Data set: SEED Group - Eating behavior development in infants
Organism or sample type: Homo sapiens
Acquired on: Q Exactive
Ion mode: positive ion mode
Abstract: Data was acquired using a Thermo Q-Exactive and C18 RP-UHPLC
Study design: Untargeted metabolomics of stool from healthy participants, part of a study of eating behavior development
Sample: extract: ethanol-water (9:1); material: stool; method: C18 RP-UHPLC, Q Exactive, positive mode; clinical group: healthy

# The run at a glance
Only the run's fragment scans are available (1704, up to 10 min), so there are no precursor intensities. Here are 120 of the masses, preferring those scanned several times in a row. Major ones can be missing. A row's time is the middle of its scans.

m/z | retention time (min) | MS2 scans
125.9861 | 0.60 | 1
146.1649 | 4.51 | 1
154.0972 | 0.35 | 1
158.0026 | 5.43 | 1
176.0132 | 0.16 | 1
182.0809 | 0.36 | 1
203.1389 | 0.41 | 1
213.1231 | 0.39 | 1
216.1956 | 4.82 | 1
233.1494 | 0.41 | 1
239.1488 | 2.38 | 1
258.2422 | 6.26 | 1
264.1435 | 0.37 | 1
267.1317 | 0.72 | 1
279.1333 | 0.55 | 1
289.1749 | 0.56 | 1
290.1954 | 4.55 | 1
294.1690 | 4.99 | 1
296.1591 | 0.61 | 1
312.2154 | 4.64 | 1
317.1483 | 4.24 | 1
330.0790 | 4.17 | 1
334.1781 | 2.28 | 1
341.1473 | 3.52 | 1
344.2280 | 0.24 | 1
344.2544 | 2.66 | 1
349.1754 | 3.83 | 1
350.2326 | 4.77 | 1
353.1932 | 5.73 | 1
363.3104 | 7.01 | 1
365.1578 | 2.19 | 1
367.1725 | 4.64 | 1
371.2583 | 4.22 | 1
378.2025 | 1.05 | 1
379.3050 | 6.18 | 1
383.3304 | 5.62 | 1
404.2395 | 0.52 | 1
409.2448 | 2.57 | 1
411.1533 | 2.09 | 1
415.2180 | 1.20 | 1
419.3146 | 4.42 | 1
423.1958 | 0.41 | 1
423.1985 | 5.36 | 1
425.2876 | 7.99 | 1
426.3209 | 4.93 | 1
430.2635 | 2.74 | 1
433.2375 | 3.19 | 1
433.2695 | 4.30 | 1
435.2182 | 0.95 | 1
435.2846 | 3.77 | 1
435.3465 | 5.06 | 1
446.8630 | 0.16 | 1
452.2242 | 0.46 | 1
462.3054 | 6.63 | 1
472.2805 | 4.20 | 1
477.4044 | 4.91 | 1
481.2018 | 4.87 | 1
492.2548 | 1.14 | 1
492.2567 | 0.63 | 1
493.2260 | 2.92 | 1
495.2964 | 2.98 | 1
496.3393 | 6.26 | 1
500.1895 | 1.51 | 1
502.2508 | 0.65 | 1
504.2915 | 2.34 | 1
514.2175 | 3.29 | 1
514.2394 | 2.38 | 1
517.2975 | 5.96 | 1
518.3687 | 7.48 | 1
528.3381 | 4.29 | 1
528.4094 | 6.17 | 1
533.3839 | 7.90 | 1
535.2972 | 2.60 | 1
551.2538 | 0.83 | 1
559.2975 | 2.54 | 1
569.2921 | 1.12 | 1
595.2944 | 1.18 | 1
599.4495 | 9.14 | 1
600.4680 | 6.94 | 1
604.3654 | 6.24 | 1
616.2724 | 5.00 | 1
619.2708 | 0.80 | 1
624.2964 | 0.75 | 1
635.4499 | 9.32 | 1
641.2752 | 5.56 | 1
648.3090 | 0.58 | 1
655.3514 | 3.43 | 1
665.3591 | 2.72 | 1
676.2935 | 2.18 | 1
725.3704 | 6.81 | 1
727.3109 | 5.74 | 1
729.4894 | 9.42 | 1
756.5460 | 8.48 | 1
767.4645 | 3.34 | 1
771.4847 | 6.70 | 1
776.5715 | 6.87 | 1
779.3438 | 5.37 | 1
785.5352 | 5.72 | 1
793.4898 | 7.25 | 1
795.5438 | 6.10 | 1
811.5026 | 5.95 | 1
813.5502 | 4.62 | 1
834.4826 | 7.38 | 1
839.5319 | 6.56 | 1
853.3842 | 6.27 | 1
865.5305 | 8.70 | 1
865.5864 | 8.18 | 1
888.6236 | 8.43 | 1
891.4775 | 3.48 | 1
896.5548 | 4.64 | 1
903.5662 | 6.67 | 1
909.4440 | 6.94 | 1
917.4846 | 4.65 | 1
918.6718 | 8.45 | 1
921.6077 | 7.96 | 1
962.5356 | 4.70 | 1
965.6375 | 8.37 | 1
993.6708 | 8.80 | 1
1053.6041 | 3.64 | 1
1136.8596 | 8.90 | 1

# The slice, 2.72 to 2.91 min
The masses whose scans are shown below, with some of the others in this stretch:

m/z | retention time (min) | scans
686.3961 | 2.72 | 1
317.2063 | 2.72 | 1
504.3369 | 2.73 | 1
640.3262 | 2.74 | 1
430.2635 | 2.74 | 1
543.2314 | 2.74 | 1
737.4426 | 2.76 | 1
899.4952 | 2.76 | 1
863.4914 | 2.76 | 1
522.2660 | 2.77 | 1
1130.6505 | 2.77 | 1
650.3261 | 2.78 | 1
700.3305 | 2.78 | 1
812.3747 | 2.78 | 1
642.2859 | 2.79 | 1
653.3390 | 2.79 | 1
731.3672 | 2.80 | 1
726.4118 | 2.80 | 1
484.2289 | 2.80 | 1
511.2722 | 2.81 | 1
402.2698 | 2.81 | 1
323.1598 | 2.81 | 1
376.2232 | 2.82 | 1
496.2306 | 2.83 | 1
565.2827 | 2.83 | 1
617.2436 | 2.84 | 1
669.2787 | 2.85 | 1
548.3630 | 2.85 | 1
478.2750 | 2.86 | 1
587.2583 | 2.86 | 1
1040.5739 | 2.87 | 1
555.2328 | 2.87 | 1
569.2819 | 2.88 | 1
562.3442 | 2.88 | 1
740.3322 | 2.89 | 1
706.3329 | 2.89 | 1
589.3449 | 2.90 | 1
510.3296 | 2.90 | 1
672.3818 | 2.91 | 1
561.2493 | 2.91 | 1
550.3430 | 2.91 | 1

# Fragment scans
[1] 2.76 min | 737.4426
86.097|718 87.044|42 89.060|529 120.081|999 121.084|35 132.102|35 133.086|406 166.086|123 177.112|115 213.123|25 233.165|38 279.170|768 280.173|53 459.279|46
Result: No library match. Tentative formulas, best first: C35H65N2O14+, score 0.19. By mass alone: 120.081 C8H10N+, 89.060 C4H9O2+, 86.097 C5H12N+.

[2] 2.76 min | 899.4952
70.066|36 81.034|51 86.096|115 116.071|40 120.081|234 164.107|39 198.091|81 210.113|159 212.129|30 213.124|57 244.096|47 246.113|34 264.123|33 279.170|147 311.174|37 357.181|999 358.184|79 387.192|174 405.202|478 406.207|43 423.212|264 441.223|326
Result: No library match. Formula: undetermined. By mass alone: 120.081 C8H10N+, 86.096 C5H12N+, 81.034 C5H5O+.

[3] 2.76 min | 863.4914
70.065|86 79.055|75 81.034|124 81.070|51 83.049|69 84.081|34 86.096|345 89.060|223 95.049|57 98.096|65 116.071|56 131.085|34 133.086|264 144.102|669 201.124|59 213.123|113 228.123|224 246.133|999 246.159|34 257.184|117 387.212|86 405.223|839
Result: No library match. Formula: undetermined. By mass alone: 144.102 C7H14NO2+, 116.071 C5H10NO2+, 98.096 C6H12N+, 95.049 C6H7O+, 89.060 C4H9O2+, 86.096 C5H12N+, 83.049 C5H7O+, 81.070 C6H9+, 81.034 C5H5O+, 79.055 C6H7+, 70.065 C4H8N+.

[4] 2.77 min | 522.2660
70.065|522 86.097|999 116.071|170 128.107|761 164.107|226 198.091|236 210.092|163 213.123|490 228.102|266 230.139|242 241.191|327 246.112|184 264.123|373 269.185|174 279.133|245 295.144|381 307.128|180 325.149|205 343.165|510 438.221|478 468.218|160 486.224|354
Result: C22H40N3O11+; most likely C22H39N3O11 as [M+H]+. No structure assigned. This scan alone may not settle the call. Estimated probability 0.78.
Peak assignments: 70.065 C4H8N+; 86.097 C5H12N+; 116.071 C5H10NO2+; 128.107 C7H14NO+; 164.107 C10H14NO+; 198.091 C13H12NO+; 210.092 C14H12NO+; 213.123 C10H17N2O3+; 228.102 C14H14NO2+; 230.139 C11H20NO4+; 241.191 C13H25N2O2+; 246.112 C14H16NO3+; 264.123 C14H18NO4+; 269.185 C14H25N2O3+; 279.133 C14H19N2O4+; 325.149 C13H25O9+; 343.165 C19H23N2O4+; 468.218 C18H34N3O11+ (loss of C4H6)

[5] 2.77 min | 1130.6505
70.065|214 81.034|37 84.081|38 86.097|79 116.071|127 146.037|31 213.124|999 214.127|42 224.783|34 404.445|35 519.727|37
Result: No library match. Formula: undetermined. By mass alone: 116.071 C5H10NO2+, 86.097 C5H12N+, 70.065 C4H8N+.

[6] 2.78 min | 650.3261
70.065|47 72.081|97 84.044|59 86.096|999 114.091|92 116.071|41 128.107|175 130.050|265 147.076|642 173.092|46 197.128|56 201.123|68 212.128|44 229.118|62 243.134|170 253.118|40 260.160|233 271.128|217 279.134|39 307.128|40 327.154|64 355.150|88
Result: C27H48N5O13+; most likely C27H47N5O13 as [M+H]+. No structure assigned. Estimated probability 0.97. Class: Carboxylic acids and derivatives.
Peak assignments: 70.065 C4H8N+; 72.081 C4H10N+; 84.044 C4H6NO+; 86.096 C5H12N+; 114.091 C6H12NO+; 116.071 C5H10NO2+; 128.107 C7H14NO+; 130.050 C5H8NO3+; 147.076 C5H11N2O3+; 173.092 C7H13N2O3+; 197.128 C10H17N2O2+; 201.123 C9H17N2O3+; 212.128 C11H18NO3+; 229.118 C10H17N2O4+; 243.134 C11H19N2O4+; 260.160 C11H22N3O4+; 271.128 C12H19N2O5+; 327.154 C15H23N2O6+; 355.150 C16H23N2O7+

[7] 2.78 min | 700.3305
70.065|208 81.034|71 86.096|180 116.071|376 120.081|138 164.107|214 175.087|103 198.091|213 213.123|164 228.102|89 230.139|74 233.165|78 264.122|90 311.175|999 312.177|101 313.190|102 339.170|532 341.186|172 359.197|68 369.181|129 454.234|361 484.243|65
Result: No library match. Formula: undetermined. By mass alone: 164.107 C10H14NO+, 120.081 C8H10N+, 116.071 C5H10NO2+, 86.096 C5H12N+, 81.034 C5H5O+, 70.065 C4H8N+.

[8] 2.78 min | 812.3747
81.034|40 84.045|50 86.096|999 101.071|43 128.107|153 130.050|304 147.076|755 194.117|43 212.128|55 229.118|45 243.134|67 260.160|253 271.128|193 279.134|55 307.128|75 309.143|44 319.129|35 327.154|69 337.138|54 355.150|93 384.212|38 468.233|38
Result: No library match. Formula: undetermined. By mass alone: 147.076 C5H11N2O3+, 130.050 C5H8NO3+, 128.107 C7H14NO+, 86.096 C5H12N+, 84.045 C4H6NO+.

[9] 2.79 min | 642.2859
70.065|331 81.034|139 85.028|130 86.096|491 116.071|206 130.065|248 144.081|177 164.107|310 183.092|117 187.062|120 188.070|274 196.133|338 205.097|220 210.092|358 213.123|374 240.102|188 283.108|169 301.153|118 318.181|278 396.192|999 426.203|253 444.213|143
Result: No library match. Formula: undetermined. Losses from the precursor: C12H20O10 to 318.181. By mass alone: 164.107 C10H14NO+, 144.081 C10H10N+, 130.065 C9H8N+, 116.071 C5H10NO2+, 86.096 C5H12N+, 85.028 C4H5O2+, 81.034 C5H5O+, 70.065 C4H8N+.

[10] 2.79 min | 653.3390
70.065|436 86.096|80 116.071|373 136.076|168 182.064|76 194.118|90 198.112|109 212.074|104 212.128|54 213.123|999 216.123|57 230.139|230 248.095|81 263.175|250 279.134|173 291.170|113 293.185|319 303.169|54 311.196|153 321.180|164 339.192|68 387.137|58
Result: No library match. Formula: undetermined. By mass alone: 136.076 C8H10NO+, 116.071 C5H10NO2+, 86.096 C5H12N+, 70.065 C4H8N+.

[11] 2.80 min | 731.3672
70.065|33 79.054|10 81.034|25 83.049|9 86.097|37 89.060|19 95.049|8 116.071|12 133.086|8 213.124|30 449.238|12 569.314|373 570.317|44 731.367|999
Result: C30H60NaO18+; most likely C30H60O18 as [M+Na]+. No structure assigned. This scan alone may not settle the call. Estimated probability 0.71.
Peak assignments: 81.034 C5H5O+; 89.060 C4H9O2+; 569.314 C24H50NaO13+; 731.367 C30H60NaO18+ precursor
Chance of each structure for C30H60O18 [M+Na]+: OCCOCCOCCOCCOCCOCCOCCOCCOCCOCCOCCOCCOC1OC(CO)C(O)C(O)C1O (in silico), p=10%; something else, p=90%

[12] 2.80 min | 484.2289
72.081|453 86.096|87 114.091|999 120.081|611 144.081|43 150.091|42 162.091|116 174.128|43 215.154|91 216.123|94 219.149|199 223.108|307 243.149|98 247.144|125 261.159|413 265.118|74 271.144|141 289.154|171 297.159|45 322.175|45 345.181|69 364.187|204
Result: C22H34N3O9+; most likely C22H33N3O9 as [M+H]+. No structure assigned. Estimated probability 0.90.
Peak assignments: 72.081 C4H10N+; 86.096 C5H12N+; 114.091 C6H12NO+; 120.081 C8H10N+; 144.081 C10H10N+; 150.091 C9H12NO+; 162.091 C10H12NO+; 174.128 C12H16N+; 215.154 C14H19N2+; 216.123 C10H18NO4+; 219.149 C13H19N2O+; 223.108 C11H15N2O3+; 243.149 C15H19N2O+; 247.144 C14H19N2O2+; 261.159 C15H21N2O2+; 265.118 C13H17N2O4+; 271.144 C16H19N2O2+; 289.154 C16H21N2O3+; 322.175 C16H24N3O4+; 345.181 C19H25N2O4+; 364.187 C18H26N3O5+
Chance of each structure for C22H33N3O9 [M+H]+: CC(C)C(NC1OC(CO)C(O)C(O)C1O)C(=O)NC(Cc1ccccc1)C(=O)NCC(=O)O (in silico), p=13%; something else, p=87%

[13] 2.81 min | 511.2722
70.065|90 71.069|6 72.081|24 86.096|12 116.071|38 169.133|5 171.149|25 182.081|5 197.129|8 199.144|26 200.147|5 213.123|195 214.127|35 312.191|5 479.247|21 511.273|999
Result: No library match. Formula: undetermined. Losses from the precursor: CH4O to 479.247. By mass alone: 171.149 C9H19N2O+, 116.071 C5H10NO2+, 86.096 C5H12N+, 72.081 C4H10N+, 70.065 C4H8N+.

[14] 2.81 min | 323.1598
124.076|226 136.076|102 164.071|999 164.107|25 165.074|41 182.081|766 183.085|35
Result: Ion formula probably C16H23N2O5+. Estimated probability 0.51.
Peak assignments: 124.076 C7H10NO+; 136.076 C8H10NO+; 164.071 C9H10NO2+; 182.081 C9H12NO3+

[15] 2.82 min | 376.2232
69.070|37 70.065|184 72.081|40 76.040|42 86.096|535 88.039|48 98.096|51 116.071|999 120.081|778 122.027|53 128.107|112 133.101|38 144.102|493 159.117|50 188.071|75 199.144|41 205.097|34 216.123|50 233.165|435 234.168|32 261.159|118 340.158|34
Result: [M+H]+ of C20H29N3O4; a weak lead is Ile-Phe-Pro, CCC(C)C(N)C(=O)NC(Cc1ccccc1)C(=O)N1CCCC1C(=O)O or something close to it. Estimated probability 0.51.
Peak assignments: 70.065 C4H8N+; 72.081 C4H10N+; 76.040 C2H6NO2+; 86.096 C5H12N+; 88.039 C3H6NO2+; 98.096 C6H12N+; 116.071 C5H10NO2+; 120.081 C8H10N+; 128.107 C7H14NO+; 144.102 C7H14NO2+; 159.117 C12H15+; 188.071 C11H10NO2+; 199.144 C10H19N2O2+; 216.123 C10H18NO4+; 233.165 C14H21N2O+; 261.159 C15H21N2O2+

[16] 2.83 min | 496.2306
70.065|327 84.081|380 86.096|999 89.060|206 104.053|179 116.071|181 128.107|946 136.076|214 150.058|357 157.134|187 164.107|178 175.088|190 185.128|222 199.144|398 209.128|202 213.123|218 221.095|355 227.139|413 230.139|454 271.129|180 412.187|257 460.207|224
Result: Ion formula probably C23H34N3O9+. This scan alone may not settle the call. Estimated probability 0.63.
Peak assignments: 70.065 C4H8N+; 84.081 C5H10N+; 86.096 C5H12N+; 89.060 C4H9O2+; 116.071 C5H10NO2+; 128.107 C7H14NO+; 136.076 C8H10NO+; 157.134 C8H17N2O+; 164.107 C10H14NO+; 185.128 C9H17N2O2+; 199.144 C10H19N2O2+; 209.128 C11H17N2O2+; 213.123 C10H17N2O3+; 221.095 C14H11N3+•; 227.139 C11H19N2O3+; 230.139 C11H20NO4+; 271.129 C12H19N2O5+; 412.187 C22H26N3O5+; 460.207 C23H30N3O7+ (loss of 2 H2O)

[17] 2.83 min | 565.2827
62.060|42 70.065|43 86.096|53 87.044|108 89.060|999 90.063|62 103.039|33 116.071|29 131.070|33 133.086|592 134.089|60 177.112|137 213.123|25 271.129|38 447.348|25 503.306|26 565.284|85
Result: C24H46NaO13+; most likely C24H46O13 as [M+Na]+. No structure assigned. Another ion of the same compound would help confirm this. Estimated probability 0.82.
Peak assignments: 87.044 C4H7O2+; 89.060 C4H9O2+; 177.112 C8H17O4+; 565.284 C24H46NaO13+ precursor

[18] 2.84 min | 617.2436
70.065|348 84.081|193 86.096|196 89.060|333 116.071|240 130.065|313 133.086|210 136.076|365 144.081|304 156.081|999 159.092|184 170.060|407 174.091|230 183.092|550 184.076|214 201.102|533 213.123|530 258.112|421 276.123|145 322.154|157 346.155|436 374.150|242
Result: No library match. Formula: undetermined. By mass alone: 159.092 C10H11N2+, 156.081 C11H10N+, 144.081 C10H10N+, 136.076 C8H10NO+, 130.065 C9H8N+, 116.071 C5H10NO2+, 89.060 C4H9O2+, 86.096 C5H12N+, 84.081 C5H10N+, 70.065 C4H8N+.

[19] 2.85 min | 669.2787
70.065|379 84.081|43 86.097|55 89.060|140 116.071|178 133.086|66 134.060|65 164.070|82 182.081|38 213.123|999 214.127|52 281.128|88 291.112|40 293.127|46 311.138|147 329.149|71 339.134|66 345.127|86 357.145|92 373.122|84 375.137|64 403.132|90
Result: Best formula C36H39F3N2O7 as [M+H]+; not identified further.
Peak assignments: 70.065 C4H8N+; 84.081 C5H10N+; 86.097 C5H12N+; 116.071 C5H10NO2+; 134.060 C8H8NO+; 164.070 C9H10NO2+; 213.123 C10H17N2O3+; 281.128 C17H17N2O2+; 293.127 C18H17N2O2+; 311.138 C18H19N2O3+

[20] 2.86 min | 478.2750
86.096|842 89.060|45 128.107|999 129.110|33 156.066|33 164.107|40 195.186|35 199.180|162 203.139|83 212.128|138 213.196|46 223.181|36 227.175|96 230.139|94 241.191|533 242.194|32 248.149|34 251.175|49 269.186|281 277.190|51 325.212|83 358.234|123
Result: C21H40N3O9+; most likely C21H39N3O9 as [M+H]+. No structure assigned. Estimated probability 0.90.
Peak assignments: 86.096 C5H12N+; 89.060 C4H9O2+; 128.107 C7H14NO+; 199.180 C11H23N2O+; 203.139 C9H19N2O3+; 212.128 C11H18NO3+; 213.196 C12H25N2O+; 227.175 C12H23N2O2+; 230.139 C11H20NO4+; 241.191 C13H25N2O2+; 251.175 C14H23N2O2+; 269.186 C14H25N2O3+; 325.212 C17H29N2O4+; 358.234 C17H32N3O5+

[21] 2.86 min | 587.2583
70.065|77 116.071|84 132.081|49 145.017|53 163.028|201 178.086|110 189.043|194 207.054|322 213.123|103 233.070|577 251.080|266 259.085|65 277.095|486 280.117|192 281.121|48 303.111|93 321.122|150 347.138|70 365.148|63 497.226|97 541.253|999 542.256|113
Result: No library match. Formula: undetermined. Losses from the precursor: CH2O2 to 541.253. By mass alone: 116.071 C5H10NO2+, 70.065 C4H8N+.

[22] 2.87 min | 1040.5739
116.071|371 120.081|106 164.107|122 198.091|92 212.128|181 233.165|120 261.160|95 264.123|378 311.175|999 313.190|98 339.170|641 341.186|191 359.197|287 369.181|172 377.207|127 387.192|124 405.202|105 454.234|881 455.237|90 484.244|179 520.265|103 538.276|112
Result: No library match. Formula: undetermined. By mass alone: 164.107 C10H14NO+, 120.081 C8H10N+, 116.071 C5H10NO2+.

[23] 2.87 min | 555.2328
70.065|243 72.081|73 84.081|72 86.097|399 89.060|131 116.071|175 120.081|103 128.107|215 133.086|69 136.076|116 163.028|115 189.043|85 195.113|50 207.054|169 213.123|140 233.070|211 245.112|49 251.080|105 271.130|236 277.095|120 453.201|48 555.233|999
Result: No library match. Formula: undetermined. By mass alone: 136.076 C8H10NO+, 128.107 C7H14NO+, 120.081 C8H10N+, 116.071 C5H10NO2+, 89.060 C4H9O2+, 86.097 C5H12N+, 84.081 C5H10N+, 72.081 C4H10N+, 70.065 C4H8N+.

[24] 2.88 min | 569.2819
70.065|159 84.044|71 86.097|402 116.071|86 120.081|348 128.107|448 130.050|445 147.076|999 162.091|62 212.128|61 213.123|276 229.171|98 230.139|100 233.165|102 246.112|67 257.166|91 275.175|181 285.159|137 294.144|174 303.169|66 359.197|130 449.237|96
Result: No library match. Formula: undetermined. By mass alone: 147.076 C5H11N2O3+, 130.050 C5H8NO3+, 128.107 C7H14NO+, 120.081 C8H10N+, 116.071 C5H10NO2+, 86.097 C5H12N+, 84.044 C4H6NO+, 70.065 C4H8N+.

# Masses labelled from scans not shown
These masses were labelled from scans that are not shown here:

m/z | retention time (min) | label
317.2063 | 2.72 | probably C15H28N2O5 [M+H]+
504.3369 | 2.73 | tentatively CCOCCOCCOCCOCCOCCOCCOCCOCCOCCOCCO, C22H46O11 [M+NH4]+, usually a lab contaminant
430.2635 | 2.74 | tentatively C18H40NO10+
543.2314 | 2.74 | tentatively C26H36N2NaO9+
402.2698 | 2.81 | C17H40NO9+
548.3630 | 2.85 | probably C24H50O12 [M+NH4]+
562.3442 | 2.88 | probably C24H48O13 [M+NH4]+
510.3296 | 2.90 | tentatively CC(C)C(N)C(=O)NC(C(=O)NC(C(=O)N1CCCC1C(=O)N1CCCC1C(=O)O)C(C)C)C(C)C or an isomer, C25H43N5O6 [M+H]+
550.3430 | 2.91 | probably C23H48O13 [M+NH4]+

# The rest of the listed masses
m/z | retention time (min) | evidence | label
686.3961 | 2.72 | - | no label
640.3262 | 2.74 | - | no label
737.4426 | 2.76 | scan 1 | no label
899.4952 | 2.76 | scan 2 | no label
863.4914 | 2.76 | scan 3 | no label
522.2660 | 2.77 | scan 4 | probably C22H39N3O11 [M+H]+
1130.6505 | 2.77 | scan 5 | no label
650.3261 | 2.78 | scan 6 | probably C27H47N5O13 [M+H]+
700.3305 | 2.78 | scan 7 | no label
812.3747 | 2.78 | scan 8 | no label
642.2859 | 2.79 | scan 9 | no label
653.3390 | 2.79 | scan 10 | no label
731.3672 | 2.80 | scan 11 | probably C30H60O18 [M+Na]+, in a PEG-type series, so probably a contaminant
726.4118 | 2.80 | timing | probably [M+NH4]+ of the molecule that gives 731.3672 (C30H60O18), in a PEG-type series, so probably a contaminant
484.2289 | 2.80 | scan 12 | probably C22H33N3O9 [M+H]+
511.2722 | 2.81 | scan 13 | no label
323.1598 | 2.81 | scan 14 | tentatively C16H23N2O5+
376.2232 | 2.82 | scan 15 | tentatively Ile-Phe-Pro or an isomer, C20H29N3O4 [M+H]+
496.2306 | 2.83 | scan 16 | tentatively C23H34N3O9+
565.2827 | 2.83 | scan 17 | probably C24H46O13 [M+Na]+
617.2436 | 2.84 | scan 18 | no label
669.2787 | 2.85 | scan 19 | probably C36H39F3N2O7 [M+H]+
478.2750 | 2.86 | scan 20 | probably C21H39N3O9 [M+H]+
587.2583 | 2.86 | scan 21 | no label
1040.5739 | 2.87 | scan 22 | no label
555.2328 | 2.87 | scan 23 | no label
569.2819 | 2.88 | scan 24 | no label
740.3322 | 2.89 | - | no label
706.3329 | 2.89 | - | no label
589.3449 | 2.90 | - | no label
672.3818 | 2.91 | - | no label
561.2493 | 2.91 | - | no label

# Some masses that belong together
- At 2.80 min, 2 masses probably come from one molecule, C30H60O18, in a PEG-type series, so probably a contaminant: 731.3672 [M+Na]+ and 726.4118 [M+NH4]+.